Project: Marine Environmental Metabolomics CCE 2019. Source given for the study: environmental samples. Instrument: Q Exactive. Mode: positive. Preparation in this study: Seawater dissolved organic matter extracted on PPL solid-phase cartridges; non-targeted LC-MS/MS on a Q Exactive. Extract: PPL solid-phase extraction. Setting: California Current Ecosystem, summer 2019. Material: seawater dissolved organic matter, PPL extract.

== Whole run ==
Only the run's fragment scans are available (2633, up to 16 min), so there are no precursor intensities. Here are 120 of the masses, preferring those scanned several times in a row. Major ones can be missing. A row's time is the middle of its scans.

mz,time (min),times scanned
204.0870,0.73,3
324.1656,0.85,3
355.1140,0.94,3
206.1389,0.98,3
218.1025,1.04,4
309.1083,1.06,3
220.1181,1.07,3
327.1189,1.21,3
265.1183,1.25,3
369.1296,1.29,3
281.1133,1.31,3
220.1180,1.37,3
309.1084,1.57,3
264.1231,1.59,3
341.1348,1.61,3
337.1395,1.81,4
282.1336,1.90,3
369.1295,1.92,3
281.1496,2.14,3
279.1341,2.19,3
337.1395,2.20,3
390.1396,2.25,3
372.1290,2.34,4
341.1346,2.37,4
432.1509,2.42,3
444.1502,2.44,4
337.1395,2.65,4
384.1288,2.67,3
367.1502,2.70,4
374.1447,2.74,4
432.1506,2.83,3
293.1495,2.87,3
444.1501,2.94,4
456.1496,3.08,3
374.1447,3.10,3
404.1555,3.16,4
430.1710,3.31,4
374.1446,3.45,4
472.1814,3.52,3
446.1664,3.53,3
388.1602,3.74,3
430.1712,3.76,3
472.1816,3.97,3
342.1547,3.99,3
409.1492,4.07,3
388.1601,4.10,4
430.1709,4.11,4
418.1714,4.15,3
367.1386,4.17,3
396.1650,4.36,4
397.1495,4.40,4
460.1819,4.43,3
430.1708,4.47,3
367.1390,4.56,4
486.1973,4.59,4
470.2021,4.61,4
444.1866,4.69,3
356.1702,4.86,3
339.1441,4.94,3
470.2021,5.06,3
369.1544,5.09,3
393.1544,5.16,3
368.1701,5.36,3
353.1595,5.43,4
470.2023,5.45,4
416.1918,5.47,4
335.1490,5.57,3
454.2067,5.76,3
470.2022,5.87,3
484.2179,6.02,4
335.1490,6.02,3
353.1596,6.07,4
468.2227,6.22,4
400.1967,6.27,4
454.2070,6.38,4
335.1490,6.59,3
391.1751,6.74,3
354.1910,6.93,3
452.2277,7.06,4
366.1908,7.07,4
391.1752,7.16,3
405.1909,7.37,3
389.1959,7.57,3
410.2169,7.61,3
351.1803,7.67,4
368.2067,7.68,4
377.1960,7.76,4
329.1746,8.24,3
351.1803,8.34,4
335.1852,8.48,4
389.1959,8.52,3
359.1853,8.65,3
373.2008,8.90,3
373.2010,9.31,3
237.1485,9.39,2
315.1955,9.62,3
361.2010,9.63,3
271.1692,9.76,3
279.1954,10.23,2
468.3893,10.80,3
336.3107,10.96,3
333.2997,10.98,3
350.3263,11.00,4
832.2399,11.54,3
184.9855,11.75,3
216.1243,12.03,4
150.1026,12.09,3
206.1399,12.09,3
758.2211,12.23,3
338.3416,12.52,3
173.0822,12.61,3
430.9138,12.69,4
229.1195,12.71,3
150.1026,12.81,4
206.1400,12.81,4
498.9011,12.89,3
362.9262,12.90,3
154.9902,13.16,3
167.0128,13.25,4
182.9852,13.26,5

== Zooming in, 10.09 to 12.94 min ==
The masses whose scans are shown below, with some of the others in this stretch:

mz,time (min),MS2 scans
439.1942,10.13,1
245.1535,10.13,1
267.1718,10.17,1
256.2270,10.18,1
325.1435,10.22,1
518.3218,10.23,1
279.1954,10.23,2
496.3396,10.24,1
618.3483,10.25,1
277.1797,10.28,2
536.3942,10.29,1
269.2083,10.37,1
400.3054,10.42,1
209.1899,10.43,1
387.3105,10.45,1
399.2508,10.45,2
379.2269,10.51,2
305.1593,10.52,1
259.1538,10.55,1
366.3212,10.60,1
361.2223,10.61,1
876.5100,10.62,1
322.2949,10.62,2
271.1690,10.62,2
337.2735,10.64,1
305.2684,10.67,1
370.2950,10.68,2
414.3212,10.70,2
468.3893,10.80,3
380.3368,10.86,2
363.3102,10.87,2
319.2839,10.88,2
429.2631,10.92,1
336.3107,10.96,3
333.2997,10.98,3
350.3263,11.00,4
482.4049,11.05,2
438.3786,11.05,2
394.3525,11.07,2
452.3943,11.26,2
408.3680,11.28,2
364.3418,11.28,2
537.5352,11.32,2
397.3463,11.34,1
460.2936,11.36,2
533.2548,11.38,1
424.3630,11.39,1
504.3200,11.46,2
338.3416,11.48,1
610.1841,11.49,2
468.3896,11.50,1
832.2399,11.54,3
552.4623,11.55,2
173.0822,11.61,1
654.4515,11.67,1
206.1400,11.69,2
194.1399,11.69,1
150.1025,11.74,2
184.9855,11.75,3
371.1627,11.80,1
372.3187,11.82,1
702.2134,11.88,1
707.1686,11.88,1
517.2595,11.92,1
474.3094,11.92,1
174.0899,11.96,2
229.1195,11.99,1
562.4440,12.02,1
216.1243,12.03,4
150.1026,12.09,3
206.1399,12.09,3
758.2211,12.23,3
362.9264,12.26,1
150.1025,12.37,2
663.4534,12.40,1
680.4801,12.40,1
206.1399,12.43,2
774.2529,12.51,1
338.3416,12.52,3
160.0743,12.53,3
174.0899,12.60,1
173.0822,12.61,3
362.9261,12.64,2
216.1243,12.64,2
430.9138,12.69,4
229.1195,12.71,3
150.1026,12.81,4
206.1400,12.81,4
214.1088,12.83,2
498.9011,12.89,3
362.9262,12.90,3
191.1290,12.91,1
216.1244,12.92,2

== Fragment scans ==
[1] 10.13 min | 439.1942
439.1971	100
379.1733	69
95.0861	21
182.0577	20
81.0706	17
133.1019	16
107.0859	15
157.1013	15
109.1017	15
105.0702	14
Ion formula probably C20H32NaO9+. A better scan would help confirm this.
Peak assignments: 81.0706: C6H9+; 95.0861: C7H11+; 105.0702: C8H9+; 107.0859: C8H11+; 109.1017: C8H13+; 182.0577: C9H10O4+•; 379.1733: C18H28NaO7+ (loss of C2H4O2); 439.1971: C20H32NaO9+ precursor

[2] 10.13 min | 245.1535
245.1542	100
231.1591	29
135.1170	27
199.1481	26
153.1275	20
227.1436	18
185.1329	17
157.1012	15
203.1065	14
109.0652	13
Ion formula C16H21O2+; adduct and structure open.
Peak assignments: 109.0652: C7H9O+; 135.1170: C10H15+; 153.1275: C10H17O+ (loss of C6H4O); 185.1329: C14H17+ (loss of C2H4O2); 199.1481: C15H19+ (loss of CH2O2); 203.1065: C13H15O2+ (loss of C3H6); 227.1436: C16H19O+ (loss of H2O); 245.1542: C16H21O2+ precursor

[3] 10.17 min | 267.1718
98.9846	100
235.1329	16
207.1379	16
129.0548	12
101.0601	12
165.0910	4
Ion C12H28O4P+, likely [M+H]+ of C12H27O4P; structure open.
Peak assignments: 98.9846: H4O4P+

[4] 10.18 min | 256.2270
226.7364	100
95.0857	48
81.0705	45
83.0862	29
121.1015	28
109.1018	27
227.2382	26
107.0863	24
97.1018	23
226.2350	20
Ion formula probably C15H30NO2+.
Peak assignments: 81.0705: C6H9+; 83.0862: C6H11+; 95.0857: C7H11+; 97.1018: C7H13+; 107.0863: C8H11+; 109.1018: C8H13+; 121.1015: C9H13+

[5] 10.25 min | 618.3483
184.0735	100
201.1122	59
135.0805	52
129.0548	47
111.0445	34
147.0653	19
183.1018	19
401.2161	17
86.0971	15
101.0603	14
Fragments with one fitting formula: 147.0653 C6H11O4+, 135.0805 C9H11O+, 129.0548 C6H9O3+, 111.0445 C6H7O2+, 101.0603 C5H9O2+, 86.0971 C5H12N+. No formula scored well. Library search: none.

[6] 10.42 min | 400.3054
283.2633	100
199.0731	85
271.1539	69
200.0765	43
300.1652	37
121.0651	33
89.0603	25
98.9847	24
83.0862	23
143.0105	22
Ion C22H42NO5+, likely [M+NH4]+ of C22H38O5; structure open.
Possible structures for C22H38O5 [M+NH4]+ (probability): Triton X-45(n=4), CC(C)(C)CC(C)(C)c1ccc(OCCOCCOCCOCCO)cc1 (44%); not listed (56%)
Peak assignments: 83.0862: C6H11+; 121.0651: C8H9O+; 271.1539: C14H23O5+; 283.2633: C18H35O2+

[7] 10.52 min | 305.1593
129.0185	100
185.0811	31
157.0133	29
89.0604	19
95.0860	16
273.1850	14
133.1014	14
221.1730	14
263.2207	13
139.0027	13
Ion C14H25O7+, likely [M+H]+ of C14H24O7; structure open.
Peak assignments: 89.0604: C4H9O2+; 95.0860: C7H11+; 129.0185: C5H5O4+; 157.0133: C6H5O5+; 185.0811: C9H13O4+

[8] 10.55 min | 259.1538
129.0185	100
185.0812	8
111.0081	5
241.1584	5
Ion C13H23O5+, likely [M+H]+ of C13H22O5; structure open.
Possible structures for C13H22O5 [M+H]+ (probability): dibutyl 2-acetylpropanedioate, CCCCOC(=O)C(C(C)=O)C(=O)OCCCC (13%); dibutyl 3-oxopentanedioate, CCCCOC(=O)CC(=O)CC(=O)OCCCC (4%); not listed (83%)
Peak assignments: 111.0081: C5H3O3+; 129.0185: C5H5O4+; 185.0812: C9H13O4+ (loss of C4H10O)

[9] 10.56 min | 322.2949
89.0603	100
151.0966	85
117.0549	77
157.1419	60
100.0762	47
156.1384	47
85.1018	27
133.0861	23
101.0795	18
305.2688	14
Ion formula C17H40NO4+; adduct and structure open. Likely class: Organooxygen compounds.
Peak assignments: 85.1018: C6H13+; 117.0549: C5H9O3+; 151.0966: C6H15O4+; 156.1384: C9H18NO+; 305.2688: C17H37O4+ (loss of NH3)

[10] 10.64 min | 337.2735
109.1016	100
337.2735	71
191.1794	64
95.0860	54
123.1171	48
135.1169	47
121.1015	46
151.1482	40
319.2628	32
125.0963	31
Ion formula C21H37O3+; adduct and structure open.
Peak assignments: 95.0860: C7H11+; 109.1016: C8H13+; 121.1015: C9H13+; 123.1171: C9H15+; 125.0963: C8H13O+; 135.1169: C10H15+; 151.1482: C11H19+; 191.1794: C14H23+; 337.2735: C21H37O3+ precursor

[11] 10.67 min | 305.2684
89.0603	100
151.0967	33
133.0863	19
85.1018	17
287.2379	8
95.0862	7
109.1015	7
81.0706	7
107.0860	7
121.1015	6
[M+H]+ of C17H36O4; a weak lead is 2-[2-(2-undecoxyethoxy)ethoxy]ethanol, CCCCCCCCCCCOCCOCCOCCO or something close to it.
Peak assignments: 81.0706: C6H9+; 85.1018: C6H13+; 95.0862: C7H11+; 107.0860: C8H11+; 109.1015: C8H13+; 121.1015: C9H13+; 151.0967: C6H15O4+

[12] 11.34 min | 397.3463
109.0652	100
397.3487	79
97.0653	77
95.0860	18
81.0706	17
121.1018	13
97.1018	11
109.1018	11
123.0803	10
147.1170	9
Ion C28H45O+, likely [M+H]+ of C28H44O; structure open.
Peak assignments: 81.0706: C6H9+; 95.0860: C7H11+; 97.0653: C6H9O+; 97.1018: C7H13+; 109.0652: C7H9O+; 109.1018: C8H13+; 121.1018: C9H13+; 123.0803: C8H11O+; 147.1170: C11H15+; 397.3487: C28H45O+ precursor

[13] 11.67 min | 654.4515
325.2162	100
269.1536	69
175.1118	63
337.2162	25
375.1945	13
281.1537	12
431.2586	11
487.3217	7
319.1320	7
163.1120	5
[M+NH4]+ of C43H56O4; a weak lead is CC(C)(C)c1ccc(O)c(Cc2cc(C(C)(C)C)cc(Cc3cc(C(C)(C)C)cc(Cc4cc(C(C)(C)C)ccc4O)c3O)c2O)c1 or something close to it.
Possible structures for C43H56O4 [M+NH4]+ (probability): CC(C)(C)c1ccc(O)c(Cc2cc(C(C)(C)C)cc(Cc3cc(C(C)(C)C)cc(Cc4cc(C(C)(C)C)ccc4O)c3O)c2O)c1 (28%); CC(C)(C)c1cc(Cc2ccc(O)c(C(C)(C)C)c2)c(O)c(Cc2cc(C(C)(C)C)cc(Cc3ccc(O)c(C(C)(C)C)c3)c2O)c1 (6%); CC(C)(C)c1cc(C(c2ccc(O)c(C(C)(C)C)c2)C(C)(c2ccc(O)c(C(C)(C)C)c2)c2ccc(O)c(C(C)(C)C)c2)ccc1O (4%); not listed (62%)
Peak assignments: 163.1120: C11H15O+; 175.1118: C12H15O+; 269.1536: C18H21O2+; 281.1537: C19H21O2+; 325.2162: C22H29O2+; 337.2162: C23H29O2+; 431.2586: C29H35O3+; 487.3217: C33H43O3+

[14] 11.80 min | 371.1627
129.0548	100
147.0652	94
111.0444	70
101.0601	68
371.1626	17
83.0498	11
Likely siloxane background ion. A better scan would help confirm this.

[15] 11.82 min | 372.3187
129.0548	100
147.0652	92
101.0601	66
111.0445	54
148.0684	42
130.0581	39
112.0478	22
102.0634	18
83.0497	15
[M+H]+ of C22H42O4; best candidate, uncertain: Di(2-ethylhexyl) adipate, CCCCC(CC)COC(=O)CCCCC(=O)OCC(CC)CCCC. What was isolated is the M+1 isotope of that ion.

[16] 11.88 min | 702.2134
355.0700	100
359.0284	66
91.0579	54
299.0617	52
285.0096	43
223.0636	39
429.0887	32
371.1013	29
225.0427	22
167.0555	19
Likely siloxane background ion.

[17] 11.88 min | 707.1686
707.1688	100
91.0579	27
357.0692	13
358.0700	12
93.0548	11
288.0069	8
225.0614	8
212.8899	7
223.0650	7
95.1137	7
Fragments with one fitting formula: 93.0548 C3H9O3+. Formula candidates: C30H35N4O12S2+, score 0.08. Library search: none.

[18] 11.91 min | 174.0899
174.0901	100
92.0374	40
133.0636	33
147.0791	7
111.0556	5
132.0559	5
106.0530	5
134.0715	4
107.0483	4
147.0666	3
Losses from the precursor: HCN to 147.0791. Fragments with one fitting formula: 147.0666 C7H7N4+, 134.0715 C7H8N3+, 132.0559 C7H6N3+. No formula scored well. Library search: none.

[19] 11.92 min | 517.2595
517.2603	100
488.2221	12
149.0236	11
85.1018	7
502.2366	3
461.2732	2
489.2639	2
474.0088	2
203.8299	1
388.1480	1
Ion C33H33N4O2+, likely [M+H]+ of C33H32N4O2; structure open. A better scan would help confirm this.
Possible structures for C33H32N4O2 [M+H]+ (probability): C=CC1=C(C)c2cc3[nH]c4c5c6[nH]c(cc7nc(cc1n2)C(C)=C7CC)c(C)c6C(=O)C5=C(O)CCC4C3C (28%); not listed (72%)
Peak assignments: 85.1018: C6H13+; 488.2221: C31H28N4O2+•; 502.2366: C32H30N4O2+•; 517.2603: C33H33N4O2+ precursor

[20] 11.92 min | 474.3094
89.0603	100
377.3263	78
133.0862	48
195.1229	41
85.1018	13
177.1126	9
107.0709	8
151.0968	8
[M+NH4]+ of C21H44O8S; a weak lead is CCCCCCCCCCCCCOCCOCCOCCOCCOS(=O)(=O)O or something close to it.
Peak assignments: 85.1018: C6H13+; 89.0603: C4H9O2+; 107.0709: C4H11O3+; 151.0968: C6H15O4+; 177.1126: C8H17O4+; 195.1229: C8H19O5+; 377.3263: C21H45O5+ (loss of H3NO3S)

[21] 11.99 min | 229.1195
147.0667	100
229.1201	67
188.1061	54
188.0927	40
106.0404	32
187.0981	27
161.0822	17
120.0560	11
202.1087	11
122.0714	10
Ion formula probably C11H13N6+.
Peak assignments: 106.0404: C5H4N3+; 120.0560: C6H6N3+; 122.0714: C6H8N3+; 147.0667: C7H7N4+ (loss of C4H6N2); 161.0822: C8H9N4+ (loss of C3H4N2); 187.0981: C10H11N4+ (loss of CH2N2); 188.0927: C9H10N5+ (loss of C2H3N); 188.1061: C10H12N4+•; 202.1087: C10H12N5+ (loss of HCN); 229.1201: C11H13N6+ precursor

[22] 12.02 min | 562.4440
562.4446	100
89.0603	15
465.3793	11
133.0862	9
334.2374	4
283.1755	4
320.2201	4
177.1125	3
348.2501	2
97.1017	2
Ion C32H61NNaO5+, likely [M+Na]+ of C32H61NO5; structure open. This ion alone may not settle the call.
Peak assignments: 97.1017: C7H13+; 320.2201: C17H31NNaO3+; 562.4446: C32H61NNaO5+ precursor

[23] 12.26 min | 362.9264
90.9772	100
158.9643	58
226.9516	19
Likely salt cluster ion.

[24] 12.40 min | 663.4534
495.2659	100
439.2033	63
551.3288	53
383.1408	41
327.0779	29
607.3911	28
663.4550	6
Losses from the precursor: C4H8 to 607.3911. Formula candidates: C42H64O4P+, score 0.69. If right, neutral C42H63O4P, [M+H]+. Assuming C42H64O4P+: peaks explained: 607.3911 C38H56O4P+, 551.3288 C34H48O4P+, 495.2659 C30H40O4P+, 439.2033 C26H32O4P+, 383.1408 C22H24O4P+, 327.0779 C18H16O4P+. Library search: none.

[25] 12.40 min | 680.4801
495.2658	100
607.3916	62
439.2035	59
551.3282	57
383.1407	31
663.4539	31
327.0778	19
[M+NH4]+ of C42H63O4P, probably Tris(2,4-di-tert-butylphenyl)phosphate, CC(C)(C)c1ccc(OP(=O)(Oc2ccc(C(C)(C)C)cc2C(C)(C)C)Oc2ccc(C(C)(C)C)cc2C(C)(C)C)c(C(C)(C)C)c1.
Possible structures for C42H63O4P [M+NH4]+ (probability): Tris(2,4-di-tert-butylphenyl)phosphate, CC(C)(C)c1ccc(OP(=O)(Oc2ccc(C(C)(C)C)cc2C(C)(C)C)Oc2ccc(C(C)(C)C)cc2C(C)(C)C)c(C(C)(C)C)c1 (84%); not listed (16%)
Peak assignments: 383.1407: C22H24O4P+; 439.2035: C26H32O4P+; 495.2658: C30H40O4P+; 551.3282: C34H48O4P+; 607.3916: C38H56O4P+ (loss of C4H11N); 663.4539: C42H64O4P+ (loss of NH3)

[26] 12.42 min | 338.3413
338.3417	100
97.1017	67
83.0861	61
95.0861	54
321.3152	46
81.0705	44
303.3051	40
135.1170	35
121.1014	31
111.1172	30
Ion C22H44NO+, likely [M+H]+ of C22H43NO; structure open. Likely class: Fatty Acyls.
Peak assignments: 81.0705: C6H9+; 83.0861: C6H11+; 95.0861: C7H11+; 97.1017: C7H13+; 111.1172: C8H15+; 121.1014: C9H13+; 135.1170: C10H15+; 303.3051: C22H39+ (loss of H2O + NH3); 321.3152: C22H41O+ (loss of NH3); 338.3417: C22H44NO+ precursor

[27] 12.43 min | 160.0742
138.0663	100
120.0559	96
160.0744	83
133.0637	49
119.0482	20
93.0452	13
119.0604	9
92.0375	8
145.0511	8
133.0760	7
Losses from the precursor: HCN to 133.0637. Fragments with one fitting formula: 145.0511 C7H5N4+, 120.0559 C6H6N3+, 119.0604 C7H7N2+, 93.0452 C5H5N2+. No formula scored well. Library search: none.

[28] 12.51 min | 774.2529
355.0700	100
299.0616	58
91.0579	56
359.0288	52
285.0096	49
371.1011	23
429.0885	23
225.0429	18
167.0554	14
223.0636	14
Likely siloxane background ion.

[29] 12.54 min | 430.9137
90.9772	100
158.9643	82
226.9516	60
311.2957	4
Likely salt cluster ion.

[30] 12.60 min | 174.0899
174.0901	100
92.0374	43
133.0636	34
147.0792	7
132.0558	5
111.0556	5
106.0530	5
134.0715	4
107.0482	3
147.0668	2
Losses from the precursor: HCN to 147.0792. Fragments with one fitting formula: 147.0668 C7H7N4+, 134.0715 C7H8N3+, 132.0558 C7H6N3+. No formula scored well. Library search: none.

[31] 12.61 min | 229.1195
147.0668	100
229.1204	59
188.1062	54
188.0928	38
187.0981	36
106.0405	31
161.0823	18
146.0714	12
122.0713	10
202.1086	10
Ion formula probably C11H13N6+.
Peak assignments: 106.0405: C5H4N3+; 122.0713: C6H8N3+; 146.0714: C8H8N3+ (loss of C3H5N3); 147.0668: C7H7N4+ (loss of C4H6N2); 161.0823: C8H9N4+ (loss of C3H4N2); 187.0981: C10H11N4+ (loss of CH2N2); 188.0928: C9H10N5+ (loss of C2H3N); 188.1062: C10H12N4+•; 202.1086: C10H12N5+ (loss of HCN); 229.1204: C11H13N6+ precursor

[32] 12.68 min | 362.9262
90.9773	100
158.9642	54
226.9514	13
Likely salt cluster ion.

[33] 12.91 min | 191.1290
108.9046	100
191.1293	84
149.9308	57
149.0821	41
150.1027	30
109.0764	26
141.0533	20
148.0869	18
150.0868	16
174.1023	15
Ion formula probably C10H15N4+.

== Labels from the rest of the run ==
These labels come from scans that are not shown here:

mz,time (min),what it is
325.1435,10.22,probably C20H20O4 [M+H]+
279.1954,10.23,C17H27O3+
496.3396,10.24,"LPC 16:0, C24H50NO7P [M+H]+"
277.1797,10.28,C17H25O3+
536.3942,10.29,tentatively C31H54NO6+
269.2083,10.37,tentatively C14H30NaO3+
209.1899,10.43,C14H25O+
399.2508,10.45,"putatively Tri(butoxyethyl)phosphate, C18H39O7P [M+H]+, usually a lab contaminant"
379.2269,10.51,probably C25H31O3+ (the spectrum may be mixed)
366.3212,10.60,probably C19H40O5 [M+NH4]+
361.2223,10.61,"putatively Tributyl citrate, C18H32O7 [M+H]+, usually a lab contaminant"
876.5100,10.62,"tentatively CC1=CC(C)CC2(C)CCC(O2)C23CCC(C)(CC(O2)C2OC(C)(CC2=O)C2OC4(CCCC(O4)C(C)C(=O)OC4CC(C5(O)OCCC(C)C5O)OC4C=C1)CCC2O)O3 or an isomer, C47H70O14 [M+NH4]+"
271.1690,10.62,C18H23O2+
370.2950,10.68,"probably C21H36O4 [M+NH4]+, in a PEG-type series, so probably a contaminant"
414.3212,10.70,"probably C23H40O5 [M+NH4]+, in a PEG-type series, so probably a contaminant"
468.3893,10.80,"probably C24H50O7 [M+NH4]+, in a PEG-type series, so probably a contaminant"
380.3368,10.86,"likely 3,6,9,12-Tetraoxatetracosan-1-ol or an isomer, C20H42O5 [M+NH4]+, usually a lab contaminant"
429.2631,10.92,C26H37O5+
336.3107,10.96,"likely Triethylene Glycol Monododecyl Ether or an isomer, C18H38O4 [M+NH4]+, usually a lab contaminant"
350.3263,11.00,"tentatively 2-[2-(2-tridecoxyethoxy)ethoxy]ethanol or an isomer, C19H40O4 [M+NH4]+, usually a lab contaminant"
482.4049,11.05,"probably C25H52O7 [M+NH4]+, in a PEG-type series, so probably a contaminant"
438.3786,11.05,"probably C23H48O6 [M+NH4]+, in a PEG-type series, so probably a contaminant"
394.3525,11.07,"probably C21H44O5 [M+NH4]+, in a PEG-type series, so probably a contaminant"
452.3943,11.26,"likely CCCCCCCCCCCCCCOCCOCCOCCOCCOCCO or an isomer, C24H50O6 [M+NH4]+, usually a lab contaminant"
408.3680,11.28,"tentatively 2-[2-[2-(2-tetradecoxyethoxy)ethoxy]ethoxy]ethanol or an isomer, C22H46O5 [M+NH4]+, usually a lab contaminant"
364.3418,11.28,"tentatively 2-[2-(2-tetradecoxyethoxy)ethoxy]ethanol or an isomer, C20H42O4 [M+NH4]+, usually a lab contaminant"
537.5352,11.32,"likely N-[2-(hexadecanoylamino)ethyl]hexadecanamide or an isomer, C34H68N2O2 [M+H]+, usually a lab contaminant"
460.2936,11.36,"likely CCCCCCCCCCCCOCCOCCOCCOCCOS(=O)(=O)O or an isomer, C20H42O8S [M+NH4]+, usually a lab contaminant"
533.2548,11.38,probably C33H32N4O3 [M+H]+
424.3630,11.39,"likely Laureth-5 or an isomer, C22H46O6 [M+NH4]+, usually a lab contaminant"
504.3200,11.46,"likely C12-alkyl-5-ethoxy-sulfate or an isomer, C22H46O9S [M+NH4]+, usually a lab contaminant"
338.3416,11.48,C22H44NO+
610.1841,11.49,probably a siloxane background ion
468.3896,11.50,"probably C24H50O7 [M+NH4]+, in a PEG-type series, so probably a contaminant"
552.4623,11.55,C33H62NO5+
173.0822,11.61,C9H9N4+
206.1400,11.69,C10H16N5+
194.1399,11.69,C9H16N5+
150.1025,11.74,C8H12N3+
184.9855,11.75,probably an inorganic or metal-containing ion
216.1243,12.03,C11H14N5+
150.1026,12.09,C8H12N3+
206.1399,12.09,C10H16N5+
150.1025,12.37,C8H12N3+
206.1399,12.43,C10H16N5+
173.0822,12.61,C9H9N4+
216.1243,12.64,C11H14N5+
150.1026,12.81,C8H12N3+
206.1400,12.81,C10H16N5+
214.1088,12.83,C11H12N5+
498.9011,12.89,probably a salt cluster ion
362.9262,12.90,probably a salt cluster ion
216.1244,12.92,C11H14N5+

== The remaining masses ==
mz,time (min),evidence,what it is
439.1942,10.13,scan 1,tentatively C20H32NaO9+
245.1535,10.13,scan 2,C16H21O2+
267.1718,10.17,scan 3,probably C12H27O4P [M+H]+
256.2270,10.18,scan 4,tentatively C15H30NO2+
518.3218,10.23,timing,probably [M+Na]+ of the molecule that gives 496.3396 (LPC 16:0)
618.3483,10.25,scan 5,unlabelled
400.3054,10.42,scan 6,probably C22H38O5 [M+NH4]+
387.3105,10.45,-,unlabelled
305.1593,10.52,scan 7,probably C14H24O7 [M+H]+
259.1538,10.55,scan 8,probably C13H22O5 [M+H]+
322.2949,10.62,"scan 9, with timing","probably [M+NH4]+ of the molecule that gives 305.2684 (tentatively 2-[2-(2-undecoxyethoxy)ethoxy]ethanol or an isomer), usually a lab contaminant"
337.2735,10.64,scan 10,C21H37O3+
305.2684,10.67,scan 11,"tentatively 2-[2-(2-undecoxyethoxy)ethoxy]ethanol or an isomer, C17H36O4 [M+H]+, usually a lab contaminant"
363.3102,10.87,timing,"probably [M+H]+ of the molecule that gives 380.3368 (likely 3,6,9,12-Tetraoxatetracosan-1-ol or an isomer), usually a lab contaminant"
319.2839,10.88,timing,"probably [M+H]+ of the molecule that gives 336.3107 (likely Triethylene Glycol Monododecyl Ether or an isomer), usually a lab contaminant"
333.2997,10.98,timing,"probably [M+H]+ of the molecule that gives 350.3263 (tentatively 2-[2-(2-tridecoxyethoxy)ethoxy]ethanol or an isomer), usually a lab contaminant"
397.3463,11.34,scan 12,probably C28H44O [M+H]+
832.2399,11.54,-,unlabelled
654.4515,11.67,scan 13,"tentatively CC(C)(C)c1ccc(O)c(Cc2cc(C(C)(C)C)cc(Cc3cc(C(C)(C)C)cc(Cc4cc(C(C)(C)C)ccc4O)c3O)c2O)c1 or an isomer, C43H56O4 [M+NH4]+, usually a lab contaminant"
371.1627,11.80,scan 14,probably a siloxane background ion
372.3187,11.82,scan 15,perhaps an isotope peak of C22H43O4+
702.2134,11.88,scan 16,probably a siloxane background ion
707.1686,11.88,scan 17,unlabelled
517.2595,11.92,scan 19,probably C33H32N4O2 [M+H]+
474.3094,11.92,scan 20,"tentatively CCCCCCCCCCCCCOCCOCCOCCOCCOS(=O)(=O)O or an isomer, C21H44O8S [M+NH4]+, usually a lab contaminant"
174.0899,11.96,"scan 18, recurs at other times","unlabelled (perhaps background, or a peak's tail)"
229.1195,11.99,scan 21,tentatively C11H13N6+
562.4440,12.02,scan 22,probably C32H61NO5 [M+Na]+
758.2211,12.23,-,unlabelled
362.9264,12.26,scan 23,probably a salt cluster ion
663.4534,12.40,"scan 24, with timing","probably [M+H]+ of the molecule that gives 680.4801 (likely Tris(2,4-di-tert-butylphenyl)phosphate), usually a lab contaminant"
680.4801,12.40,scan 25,"likely Tris(2,4-di-tert-butylphenyl)phosphate, C42H63O4P [M+NH4]+, usually a lab contaminant"
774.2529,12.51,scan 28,probably a siloxane background ion
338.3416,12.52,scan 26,probably C22H43NO [M+H]+
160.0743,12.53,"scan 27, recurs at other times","unlabelled (perhaps background, or a peak's tail)"
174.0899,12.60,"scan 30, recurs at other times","unlabelled (perhaps background, or a peak's tail)"
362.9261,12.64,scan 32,probably a salt cluster ion
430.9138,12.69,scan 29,probably a salt cluster ion
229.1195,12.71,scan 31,tentatively C11H13N6+
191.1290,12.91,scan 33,tentatively C10H15N4+

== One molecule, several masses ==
- At 10.24 min, 2 masses probably come from one molecule, LPC 16:0 (C24H50NO7P): 496.3396 [M+H]+ and 518.3218 [M+Na]+.
- At 10.67 min, 2 masses probably come from one molecule, tentatively 2-[2-(2-undecoxyethoxy)ethoxy]ethanol or an isomer (C17H36O4), usually a lab contaminant: 305.2684 [M+H]+ and 322.2949 [M+NH4]+.
- At 10.86 min, 2 masses probably come from one molecule, likely 3,6,9,12-Tetraoxatetracosan-1-ol or an isomer (C20H42O5), usually a lab contaminant: 380.3368 [M+NH4]+ and 363.3102 [M+H]+.
- At 10.96 min, 2 masses probably come from one molecule, likely Triethylene Glycol Monododecyl Ether or an isomer (C18H38O4), usually a lab contaminant: 336.3107 [M+NH4]+ and 319.2839 [M+H]+.
- At 11.00 min, 2 masses probably come from one molecule, tentatively 2-[2-(2-tridecoxyethoxy)ethoxy]ethanol or an isomer (C19H40O4), usually a lab contaminant: 350.3263 [M+NH4]+ and 333.2997 [M+H]+.
- At 12.40 min, 2 masses probably come from one molecule, likely Tris(2,4-di-tert-butylphenyl)phosphate (C42H63O4P), usually a lab contaminant: 680.4801 [M+NH4]+ and 663.4534 [M+H]+.